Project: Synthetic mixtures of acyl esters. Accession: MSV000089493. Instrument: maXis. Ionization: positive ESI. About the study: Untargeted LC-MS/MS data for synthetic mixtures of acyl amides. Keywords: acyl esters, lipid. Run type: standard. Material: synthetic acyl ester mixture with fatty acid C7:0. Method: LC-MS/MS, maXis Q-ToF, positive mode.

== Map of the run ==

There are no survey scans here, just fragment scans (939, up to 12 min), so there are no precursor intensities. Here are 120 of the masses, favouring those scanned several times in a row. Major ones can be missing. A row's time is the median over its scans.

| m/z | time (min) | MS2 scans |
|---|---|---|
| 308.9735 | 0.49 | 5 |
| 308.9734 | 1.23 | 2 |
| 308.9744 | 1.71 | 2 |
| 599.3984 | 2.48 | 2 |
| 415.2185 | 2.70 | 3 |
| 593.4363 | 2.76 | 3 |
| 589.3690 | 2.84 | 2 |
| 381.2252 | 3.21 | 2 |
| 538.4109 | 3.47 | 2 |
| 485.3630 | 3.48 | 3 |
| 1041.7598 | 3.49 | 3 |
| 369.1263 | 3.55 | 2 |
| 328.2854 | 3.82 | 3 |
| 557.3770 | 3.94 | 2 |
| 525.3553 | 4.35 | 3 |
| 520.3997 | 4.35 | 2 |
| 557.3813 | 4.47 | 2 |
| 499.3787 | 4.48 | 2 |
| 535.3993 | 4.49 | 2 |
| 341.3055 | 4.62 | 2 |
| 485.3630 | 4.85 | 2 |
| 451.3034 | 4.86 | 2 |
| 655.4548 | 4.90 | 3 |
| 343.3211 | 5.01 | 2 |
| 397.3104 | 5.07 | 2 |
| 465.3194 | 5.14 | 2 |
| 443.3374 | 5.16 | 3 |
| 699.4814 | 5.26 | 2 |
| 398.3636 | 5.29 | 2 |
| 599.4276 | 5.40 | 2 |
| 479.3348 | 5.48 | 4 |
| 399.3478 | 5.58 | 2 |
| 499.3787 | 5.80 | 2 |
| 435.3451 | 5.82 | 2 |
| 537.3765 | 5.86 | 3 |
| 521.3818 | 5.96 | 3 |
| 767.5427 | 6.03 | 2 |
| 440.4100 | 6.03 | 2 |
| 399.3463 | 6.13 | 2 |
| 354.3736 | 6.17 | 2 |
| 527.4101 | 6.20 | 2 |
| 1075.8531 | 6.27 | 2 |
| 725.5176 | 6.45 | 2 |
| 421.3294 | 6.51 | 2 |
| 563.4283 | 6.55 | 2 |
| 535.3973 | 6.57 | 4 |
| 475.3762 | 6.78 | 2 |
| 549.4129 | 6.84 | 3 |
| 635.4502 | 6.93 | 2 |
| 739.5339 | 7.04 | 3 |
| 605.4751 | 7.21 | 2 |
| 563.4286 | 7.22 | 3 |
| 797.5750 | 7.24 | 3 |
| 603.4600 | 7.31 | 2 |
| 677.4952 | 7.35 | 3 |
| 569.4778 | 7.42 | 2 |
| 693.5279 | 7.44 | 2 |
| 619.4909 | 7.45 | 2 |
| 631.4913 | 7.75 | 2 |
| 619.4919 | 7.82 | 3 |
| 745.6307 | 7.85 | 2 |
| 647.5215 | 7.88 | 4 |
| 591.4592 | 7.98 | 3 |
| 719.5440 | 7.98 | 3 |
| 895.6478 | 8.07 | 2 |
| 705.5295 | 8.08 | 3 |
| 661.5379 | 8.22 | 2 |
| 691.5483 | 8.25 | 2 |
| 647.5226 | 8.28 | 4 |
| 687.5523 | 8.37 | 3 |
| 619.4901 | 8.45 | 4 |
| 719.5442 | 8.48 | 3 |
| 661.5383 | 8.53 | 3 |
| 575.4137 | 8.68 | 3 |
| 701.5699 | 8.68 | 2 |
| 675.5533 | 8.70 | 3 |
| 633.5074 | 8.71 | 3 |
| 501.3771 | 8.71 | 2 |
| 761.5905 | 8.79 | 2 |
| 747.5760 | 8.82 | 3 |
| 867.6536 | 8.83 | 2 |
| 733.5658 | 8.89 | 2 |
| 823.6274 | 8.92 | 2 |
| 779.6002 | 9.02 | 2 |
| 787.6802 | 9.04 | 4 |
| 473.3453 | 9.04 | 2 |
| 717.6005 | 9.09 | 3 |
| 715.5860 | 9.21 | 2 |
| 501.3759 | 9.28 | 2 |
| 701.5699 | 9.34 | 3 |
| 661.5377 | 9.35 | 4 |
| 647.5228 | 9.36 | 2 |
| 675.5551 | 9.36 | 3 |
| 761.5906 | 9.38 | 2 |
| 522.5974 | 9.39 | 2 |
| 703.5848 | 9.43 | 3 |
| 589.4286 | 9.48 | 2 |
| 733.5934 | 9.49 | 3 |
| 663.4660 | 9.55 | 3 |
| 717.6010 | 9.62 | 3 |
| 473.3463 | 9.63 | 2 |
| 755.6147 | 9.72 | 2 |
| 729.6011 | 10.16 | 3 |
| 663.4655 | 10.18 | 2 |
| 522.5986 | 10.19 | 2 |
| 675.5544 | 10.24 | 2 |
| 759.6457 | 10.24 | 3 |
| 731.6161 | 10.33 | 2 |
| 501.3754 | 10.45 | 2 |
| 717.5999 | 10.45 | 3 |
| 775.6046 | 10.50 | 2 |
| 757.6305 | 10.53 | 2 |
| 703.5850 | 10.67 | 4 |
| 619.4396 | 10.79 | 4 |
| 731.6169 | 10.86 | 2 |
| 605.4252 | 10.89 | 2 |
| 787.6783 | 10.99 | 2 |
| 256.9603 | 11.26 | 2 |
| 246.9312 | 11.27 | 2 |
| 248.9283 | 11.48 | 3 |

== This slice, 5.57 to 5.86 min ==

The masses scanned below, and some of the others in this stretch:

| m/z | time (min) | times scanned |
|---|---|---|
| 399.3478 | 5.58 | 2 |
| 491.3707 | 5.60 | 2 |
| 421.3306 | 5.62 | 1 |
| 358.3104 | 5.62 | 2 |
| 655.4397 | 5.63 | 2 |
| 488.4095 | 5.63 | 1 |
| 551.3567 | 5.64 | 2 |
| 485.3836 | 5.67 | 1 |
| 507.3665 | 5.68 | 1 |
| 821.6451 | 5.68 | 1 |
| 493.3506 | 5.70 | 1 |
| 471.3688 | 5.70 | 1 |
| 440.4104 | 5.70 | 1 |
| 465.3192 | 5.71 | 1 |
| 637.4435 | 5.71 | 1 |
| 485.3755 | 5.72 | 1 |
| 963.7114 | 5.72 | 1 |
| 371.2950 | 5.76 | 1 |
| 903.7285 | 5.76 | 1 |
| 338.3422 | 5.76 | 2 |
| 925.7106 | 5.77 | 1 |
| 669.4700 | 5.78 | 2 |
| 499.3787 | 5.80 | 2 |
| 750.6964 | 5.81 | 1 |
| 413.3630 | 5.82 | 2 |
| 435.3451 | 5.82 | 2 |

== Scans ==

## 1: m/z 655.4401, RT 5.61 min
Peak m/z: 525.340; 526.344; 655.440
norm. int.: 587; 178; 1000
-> Ion formula probably C34H64NaO10+.
Peak assignments:
- m/z 525.340 C27H50NaO8+
- m/z 655.440 C34H64NaO10+ precursor

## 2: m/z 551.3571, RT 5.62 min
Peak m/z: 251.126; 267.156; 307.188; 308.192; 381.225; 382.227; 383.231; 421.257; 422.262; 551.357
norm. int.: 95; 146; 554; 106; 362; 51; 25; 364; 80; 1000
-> Ion formula probably C29H52NaO8+.
Peak assignments:
- m/z 251.126 C12H20NaO4+
- m/z 267.156 C13H24NaO4+
- m/z 307.188 C16H28NaO4+
- m/z 381.225 C19H34NaO6+
- m/z 421.257 C22H38NaO6+
- m/z 551.357 C29H52NaO8+ precursor

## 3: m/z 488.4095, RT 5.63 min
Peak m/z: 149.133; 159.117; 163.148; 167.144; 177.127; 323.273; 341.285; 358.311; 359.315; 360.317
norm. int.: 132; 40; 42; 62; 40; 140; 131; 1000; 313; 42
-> Small ions: 167.144 C11H19O+, 149.133 C11H17+.

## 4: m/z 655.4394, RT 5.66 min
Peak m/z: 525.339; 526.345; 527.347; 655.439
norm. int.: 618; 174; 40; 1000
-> Ion formula probably C34H64NaO10+.
Peak assignments:
- m/z 525.339 C27H50NaO8+
- m/z 655.439 C34H64NaO10+ precursor

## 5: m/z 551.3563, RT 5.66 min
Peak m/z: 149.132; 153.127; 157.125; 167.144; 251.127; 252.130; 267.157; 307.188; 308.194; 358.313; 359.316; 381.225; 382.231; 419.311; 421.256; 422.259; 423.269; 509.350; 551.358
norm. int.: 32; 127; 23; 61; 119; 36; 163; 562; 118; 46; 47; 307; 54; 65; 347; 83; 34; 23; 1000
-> Ion formula probably C29H52NaO8+.
Peak assignments:
- m/z 149.132 C11H17+
- m/z 153.127 C10H17O+
- m/z 167.144 C11H19O+
- m/z 251.127 C14H19O4+
- m/z 267.157 C13H24NaO4+
- m/z 307.188 C16H28NaO4+
- m/z 359.316 C21H43O4+
- m/z 381.225 C19H34NaO6+
- m/z 421.256 C22H38NaO6+
- m/z 509.350 C29H49O7+
- m/z 551.358 C29H52NaO8+ precursor

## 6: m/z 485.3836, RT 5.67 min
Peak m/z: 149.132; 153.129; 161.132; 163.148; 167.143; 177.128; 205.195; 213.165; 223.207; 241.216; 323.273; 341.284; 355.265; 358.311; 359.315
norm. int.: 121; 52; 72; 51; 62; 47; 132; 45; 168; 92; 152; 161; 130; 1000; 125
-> Ion formula C28H53O6+; adduct and structure open. A better scan would help confirm this.

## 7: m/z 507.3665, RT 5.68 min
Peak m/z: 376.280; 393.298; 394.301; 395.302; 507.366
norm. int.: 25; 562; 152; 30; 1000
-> Likely formula C28H52O6 ([M+Na]+, ion C28H52NaO6+). A better scan would help confirm this.
Peak assignments:
- m/z 393.298 C22H42NaO4+
- m/z 507.366 C28H52NaO6+ precursor

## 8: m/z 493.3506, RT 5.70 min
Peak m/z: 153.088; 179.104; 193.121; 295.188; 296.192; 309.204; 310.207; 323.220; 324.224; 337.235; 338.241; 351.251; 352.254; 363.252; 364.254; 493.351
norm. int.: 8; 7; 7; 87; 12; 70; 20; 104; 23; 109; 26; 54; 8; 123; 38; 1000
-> Ion formula probably C27H50NaO6+.
Peak assignments:
- m/z 179.104 C9H16NaO2+
- m/z 193.121 C10H18NaO2+
- m/z 295.188 C15H28NaO4+
- m/z 309.204 C16H30NaO4+
- m/z 323.220 C17H32NaO4+
- m/z 337.235 C18H34NaO4+
- m/z 351.251 C19H36NaO4+
- m/z 363.252 C20H36NaO4+
- m/z 493.351 C27H50NaO6+ precursor

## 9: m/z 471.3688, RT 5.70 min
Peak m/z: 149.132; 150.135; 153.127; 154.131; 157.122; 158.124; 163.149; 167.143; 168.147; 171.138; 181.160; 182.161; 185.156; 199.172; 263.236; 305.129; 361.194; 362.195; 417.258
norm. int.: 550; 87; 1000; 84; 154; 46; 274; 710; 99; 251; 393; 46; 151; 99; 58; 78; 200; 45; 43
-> Ion formula probably C27H51O6+. This ion alone may not settle the call.
Peak assignments:
- m/z 149.132 C11H17+
- m/z 153.127 C10H17O+
- m/z 157.122 C9H17O2+
- m/z 163.149 C12H19+
- m/z 167.143 C11H19O+
- m/z 171.138 C10H19O2+
- m/z 181.160 C12H21O+

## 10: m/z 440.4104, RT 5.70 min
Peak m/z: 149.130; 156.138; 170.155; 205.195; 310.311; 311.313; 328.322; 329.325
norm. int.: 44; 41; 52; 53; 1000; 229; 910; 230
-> Tentatively 20-(heptanoylamino)icosanoic acid, CCCCCCC(=O)NCCCCCCCCCCCCCCCCCCCC(=O)O or a related isomer (C27H53NO3, [M+H]+).
Chance of each structure for C27H53NO3 [M+H]+:
- 20-(heptanoylamino)icosanoic acid, CCCCCCC(=O)NCCCCCCCCCCCCCCCCCCCC(=O)O, p=0.39
- none of these, p=0.61
Peak assignments:
- m/z 156.138 C9H18NO+
- m/z 170.155 C10H20NO+
- m/z 205.195 C15H25+
- m/z 310.311 C20H40NO+
- m/z 328.322 C20H42NO2+

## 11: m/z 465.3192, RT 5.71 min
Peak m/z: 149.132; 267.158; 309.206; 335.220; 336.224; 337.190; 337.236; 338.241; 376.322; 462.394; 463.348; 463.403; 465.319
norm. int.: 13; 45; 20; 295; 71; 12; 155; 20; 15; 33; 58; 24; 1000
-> Ion formula probably C25H46NaO6+.
Peak assignments:
- m/z 149.132 C11H17+
- m/z 267.158 C13H24NaO4+
- m/z 309.206 C18H29O4+
- m/z 335.220 C18H32NaO4+
- m/z 465.319 C25H46NaO6+ precursor

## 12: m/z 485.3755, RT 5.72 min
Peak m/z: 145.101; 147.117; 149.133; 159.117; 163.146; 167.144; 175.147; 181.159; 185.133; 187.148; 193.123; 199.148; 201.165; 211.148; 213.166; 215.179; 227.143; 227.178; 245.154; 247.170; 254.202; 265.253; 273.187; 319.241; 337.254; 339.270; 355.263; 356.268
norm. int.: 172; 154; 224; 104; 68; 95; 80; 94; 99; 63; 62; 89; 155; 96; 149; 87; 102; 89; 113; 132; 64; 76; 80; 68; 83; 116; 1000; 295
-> Ranked ion formulas (unconfirmed): C30H49N2O3+, score 0.08. Small ions: 167.144 C11H19O+, 159.117 C12H15+, 149.133 C11H17+, 147.117 C11H15+.

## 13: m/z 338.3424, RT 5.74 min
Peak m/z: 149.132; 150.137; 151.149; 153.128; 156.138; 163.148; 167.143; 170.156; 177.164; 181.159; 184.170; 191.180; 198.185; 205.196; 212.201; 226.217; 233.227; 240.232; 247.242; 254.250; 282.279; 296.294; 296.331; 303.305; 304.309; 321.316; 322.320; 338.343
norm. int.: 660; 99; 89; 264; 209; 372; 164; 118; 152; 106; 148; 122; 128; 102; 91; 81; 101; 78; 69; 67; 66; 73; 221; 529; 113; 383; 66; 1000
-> Likely formula C22H43NO ([M+H]+, ion C22H44NO+).
Peak assignments:
- m/z 149.132 C11H17+
- m/z 151.149 C11H19+
- m/z 153.128 C10H17O+
- m/z 156.138 C9H18NO+
- m/z 163.148 C12H19+
- m/z 167.143 C11H19O+
- m/z 177.164 C13H21+
- m/z 181.159 C12H21O+
- m/z 184.170 C11H22NO+
- m/z 198.185 C12H24NO+
- m/z 212.201 C13H26NO+
- m/z 226.217 C14H28NO+
- m/z 240.232 C15H30NO+ loss of C7H14
- m/z 282.279 C18H36NO+ loss of C4H8
- m/z 296.294 C19H38NO+ loss of C3H6
- m/z 296.331 C20H42N+ loss of C2H2O
- m/z 303.305 C22H39+ loss of H2O + NH3
- m/z 321.316 C22H41O+ loss of NH3
- m/z 338.343 C22H44NO+ precursor

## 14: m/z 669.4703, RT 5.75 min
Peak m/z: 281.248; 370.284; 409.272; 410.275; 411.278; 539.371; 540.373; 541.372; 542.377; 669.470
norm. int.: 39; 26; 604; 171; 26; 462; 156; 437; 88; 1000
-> Ion formula probably C39H66NaO7+. This ion alone may not settle the call.
Peak assignments:
- m/z 281.248 C18H33O2+
- m/z 409.272 C25H38NaO3+
- m/z 539.371 C32H52NaO5+
- m/z 669.470 C39H66NaO7+ precursor

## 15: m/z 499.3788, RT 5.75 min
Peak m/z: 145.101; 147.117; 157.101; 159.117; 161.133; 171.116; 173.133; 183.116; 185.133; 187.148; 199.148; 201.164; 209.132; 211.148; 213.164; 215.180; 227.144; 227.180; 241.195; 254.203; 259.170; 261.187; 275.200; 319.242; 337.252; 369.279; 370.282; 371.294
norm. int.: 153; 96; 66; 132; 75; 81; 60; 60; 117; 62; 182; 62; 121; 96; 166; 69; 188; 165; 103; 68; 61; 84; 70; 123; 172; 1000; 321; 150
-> Ion formula probably C32H51O4+.
Peak assignments:
- m/z 145.101 C11H13+
- m/z 147.117 C11H15+
- m/z 157.101 C12H13+
- m/z 159.117 C12H15+
- m/z 161.133 C12H17+
- m/z 171.116 C13H15+
- m/z 173.133 C13H17+
- m/z 185.133 C14H17+
- m/z 187.148 C14H19+
- m/z 199.148 C15H19+
- m/z 201.164 C15H21+
- m/z 209.132 C16H17+
- m/z 211.148 C16H19+
- m/z 213.164 C16H21+
- m/z 215.180 C16H23+
- m/z 227.144 C16H19O+
- m/z 227.180 C17H23+
- m/z 241.195 C18H25+
- m/z 259.170 C17H23O2+
- m/z 275.200 C18H27O2+
- m/z 337.252 C24H33O+
- m/z 369.279 C25H37O2+
- m/z 371.294 C25H39O2+

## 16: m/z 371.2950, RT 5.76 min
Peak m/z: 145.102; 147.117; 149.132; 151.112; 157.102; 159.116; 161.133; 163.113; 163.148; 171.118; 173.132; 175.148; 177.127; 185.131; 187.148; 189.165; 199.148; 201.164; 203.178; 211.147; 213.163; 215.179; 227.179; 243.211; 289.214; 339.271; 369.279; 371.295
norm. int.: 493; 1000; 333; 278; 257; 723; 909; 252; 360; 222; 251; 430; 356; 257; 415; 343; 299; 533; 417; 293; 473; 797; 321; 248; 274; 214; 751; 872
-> Ion formula C25H39O2+; adduct and structure open.
Peak assignments:
- m/z 145.102 C11H13+
- m/z 147.117 C11H15+
- m/z 149.132 C11H17+
- m/z 151.112 C10H15O+
- m/z 157.102 C12H13+
- m/z 159.116 C12H15+
- m/z 161.133 C12H17+
- m/z 163.113 C11H15O+
- m/z 163.148 C12H19+
- m/z 173.132 C13H17+
- m/z 175.148 C13H19+
- m/z 177.127 C12H17O+
- m/z 187.148 C14H19+
- m/z 199.148 C15H19+
- m/z 201.164 C15H21+
- m/z 215.179 C16H23+
- m/z 227.179 C17H23+
- m/z 243.211 C18H27+
- m/z 371.295 C25H39O2+ precursor

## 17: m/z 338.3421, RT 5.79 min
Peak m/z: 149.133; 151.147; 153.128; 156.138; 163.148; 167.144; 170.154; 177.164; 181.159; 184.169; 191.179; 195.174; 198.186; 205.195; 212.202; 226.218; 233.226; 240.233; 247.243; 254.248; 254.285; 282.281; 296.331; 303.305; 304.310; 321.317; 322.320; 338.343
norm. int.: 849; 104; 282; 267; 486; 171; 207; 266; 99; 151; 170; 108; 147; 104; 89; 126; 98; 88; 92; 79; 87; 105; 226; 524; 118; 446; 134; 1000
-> Likely formula C22H43NO ([M+H]+, ion C22H44NO+). A better scan would help confirm this.
Peak assignments:
- m/z 149.133 C11H17+
- m/z 153.128 C10H17O+
- m/z 156.138 C9H18NO+
- m/z 163.148 C12H19+
- m/z 167.144 C11H19O+
- m/z 170.154 C10H20NO+
- m/z 177.164 C13H21+
- m/z 181.159 C12H21O+
- m/z 184.169 C11H22NO+
- m/z 195.174 C13H23O+
- m/z 198.186 C12H24NO+
- m/z 212.202 C13H26NO+
- m/z 240.233 C15H30NO+ loss of C7H14
- m/z 254.248 C16H32NO+ loss of C6H12
- m/z 254.285 C17H36N+ loss of C5H8O
- m/z 282.281 C18H36NO+ loss of C4H8
- m/z 296.331 C20H42N+ loss of C2H2O
- m/z 303.305 C22H39+ loss of H2O + NH3
- m/z 321.317 C22H41O+ loss of NH3
- m/z 338.343 C22H44NO+ precursor

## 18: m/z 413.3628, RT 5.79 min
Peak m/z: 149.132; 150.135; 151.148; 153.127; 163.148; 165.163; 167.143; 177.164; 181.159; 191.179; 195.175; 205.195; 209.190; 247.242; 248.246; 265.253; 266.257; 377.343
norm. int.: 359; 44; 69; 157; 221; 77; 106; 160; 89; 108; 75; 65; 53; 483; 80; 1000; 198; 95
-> Tentatively 6-nonadecan-9-yloxy-6-oxohexanoic acid, CCCCCCCCCCC(CCCCCCCC)OC(=O)CCCCC(=O)O or a related isomer (C25H48O4, [M+H]+). Class: Fatty Acyls.
Peak assignments:
- m/z 149.132 C11H17+
- m/z 151.148 C11H19+
- m/z 153.127 C10H17O+
- m/z 163.148 C12H19+
- m/z 165.163 C12H21+
- m/z 167.143 C11H19O+
- m/z 177.164 C13H21+
- m/z 181.159 C12H21O+
- m/z 191.179 C14H23+
- m/z 195.175 C13H23O+
- m/z 205.195 C15H25+
- m/z 209.190 C14H25O+
- m/z 265.253 C18H33O+
- m/z 377.343 C25H45O2+ loss of 2 H2O

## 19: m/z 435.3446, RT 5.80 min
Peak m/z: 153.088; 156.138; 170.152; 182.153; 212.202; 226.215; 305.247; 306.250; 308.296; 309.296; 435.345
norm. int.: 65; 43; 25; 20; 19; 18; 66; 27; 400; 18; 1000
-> Comes out with scan 18, and together they fit one molecule, C25H48O4, as [M+H]+ there and [M+Na]+ here. Going by this scan only: Small ions: 156.138 C9H18NO+.

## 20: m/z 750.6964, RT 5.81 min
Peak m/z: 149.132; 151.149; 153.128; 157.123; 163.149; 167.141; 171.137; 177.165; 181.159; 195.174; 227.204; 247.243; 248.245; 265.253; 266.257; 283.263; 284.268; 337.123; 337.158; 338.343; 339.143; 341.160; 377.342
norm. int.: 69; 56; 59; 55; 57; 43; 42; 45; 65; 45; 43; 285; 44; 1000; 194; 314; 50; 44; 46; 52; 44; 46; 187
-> Ion formula probably C47H92NO5+.
Peak assignments:
- m/z 149.132 C11H17+
- m/z 151.149 C11H19+
- m/z 153.128 C10H17O+
- m/z 157.123 C9H17O2+
- m/z 163.149 C12H19+
- m/z 177.165 C13H21+
- m/z 181.159 C12H21O+
- m/z 247.243 C18H31+
- m/z 265.253 C18H33O+
- m/z 283.263 C18H35O2+
- m/z 338.343 C22H44NO+
- m/z 377.342 C25H45O2+

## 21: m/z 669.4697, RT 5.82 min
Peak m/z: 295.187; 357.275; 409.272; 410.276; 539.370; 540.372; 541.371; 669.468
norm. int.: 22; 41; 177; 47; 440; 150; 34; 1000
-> Ion formula probably C39H66NaO7+. This ion alone may not settle the call.
Peak assignments:
- m/z 295.187 C15H28NaO4+
- m/z 409.272 C25H38NaO3+
- m/z 539.370 C32H52NaO5+
- m/z 669.468 C39H66NaO7+ precursor

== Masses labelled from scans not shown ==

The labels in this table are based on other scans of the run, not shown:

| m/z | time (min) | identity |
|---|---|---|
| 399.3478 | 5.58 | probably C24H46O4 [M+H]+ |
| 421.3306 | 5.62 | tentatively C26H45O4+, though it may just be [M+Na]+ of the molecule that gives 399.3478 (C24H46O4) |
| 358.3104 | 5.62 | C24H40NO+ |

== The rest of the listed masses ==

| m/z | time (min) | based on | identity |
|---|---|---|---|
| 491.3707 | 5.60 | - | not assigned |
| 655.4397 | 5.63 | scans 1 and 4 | tentatively C34H64NaO10+ |
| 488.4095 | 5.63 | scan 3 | not assigned |
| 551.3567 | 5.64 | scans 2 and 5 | tentatively C29H52NaO8+ |
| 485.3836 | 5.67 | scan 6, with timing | probably [M+H]+ of the molecule that gives 507.3665 (C28H52O6) |
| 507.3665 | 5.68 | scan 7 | probably C28H52O6 [M+Na]+ |
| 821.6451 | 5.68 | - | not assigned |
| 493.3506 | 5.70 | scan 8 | tentatively C27H50NaO6+ |
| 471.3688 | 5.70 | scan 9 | tentatively C27H51O6+ |
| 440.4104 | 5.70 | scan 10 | tentatively 20-(heptanoylamino)icosanoic acid or an isomer, C27H53NO3 [M+H]+ |
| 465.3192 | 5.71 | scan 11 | tentatively C25H46NaO6+ |
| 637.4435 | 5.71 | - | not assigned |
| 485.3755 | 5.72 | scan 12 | not assigned |
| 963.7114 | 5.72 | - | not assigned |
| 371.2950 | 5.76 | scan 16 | C25H39O2+ |
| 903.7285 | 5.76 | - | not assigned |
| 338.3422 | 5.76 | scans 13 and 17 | probably C22H43NO [M+H]+ |
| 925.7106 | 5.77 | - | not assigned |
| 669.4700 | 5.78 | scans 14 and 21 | tentatively C39H66NaO7+ |
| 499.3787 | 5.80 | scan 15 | tentatively C32H51O4+ |
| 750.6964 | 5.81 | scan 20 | tentatively C47H92NO5+ |
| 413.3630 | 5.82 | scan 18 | tentatively 6-nonadecan-9-yloxy-6-oxohexanoic acid or an isomer, C25H48O4 [M+H]+ |
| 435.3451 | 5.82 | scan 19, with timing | probably [M+Na]+ of the molecule that gives 413.3630 (tentatively 6-nonadecan-9-yloxy-6-oxohexanoic acid or an isomer) |

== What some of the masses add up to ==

- At 5.68 min, 2 masses probably come from one molecule, C28H52O6: 507.3665 [M+Na]+ and 485.3836 [M+H]+.
- At 5.82 min, 2 masses probably come from one molecule, tentatively 6-nonadecan-9-yloxy-6-oxohexanoic acid or an isomer (C25H48O4): 413.3630 [M+H]+ and 435.3451 [M+Na]+.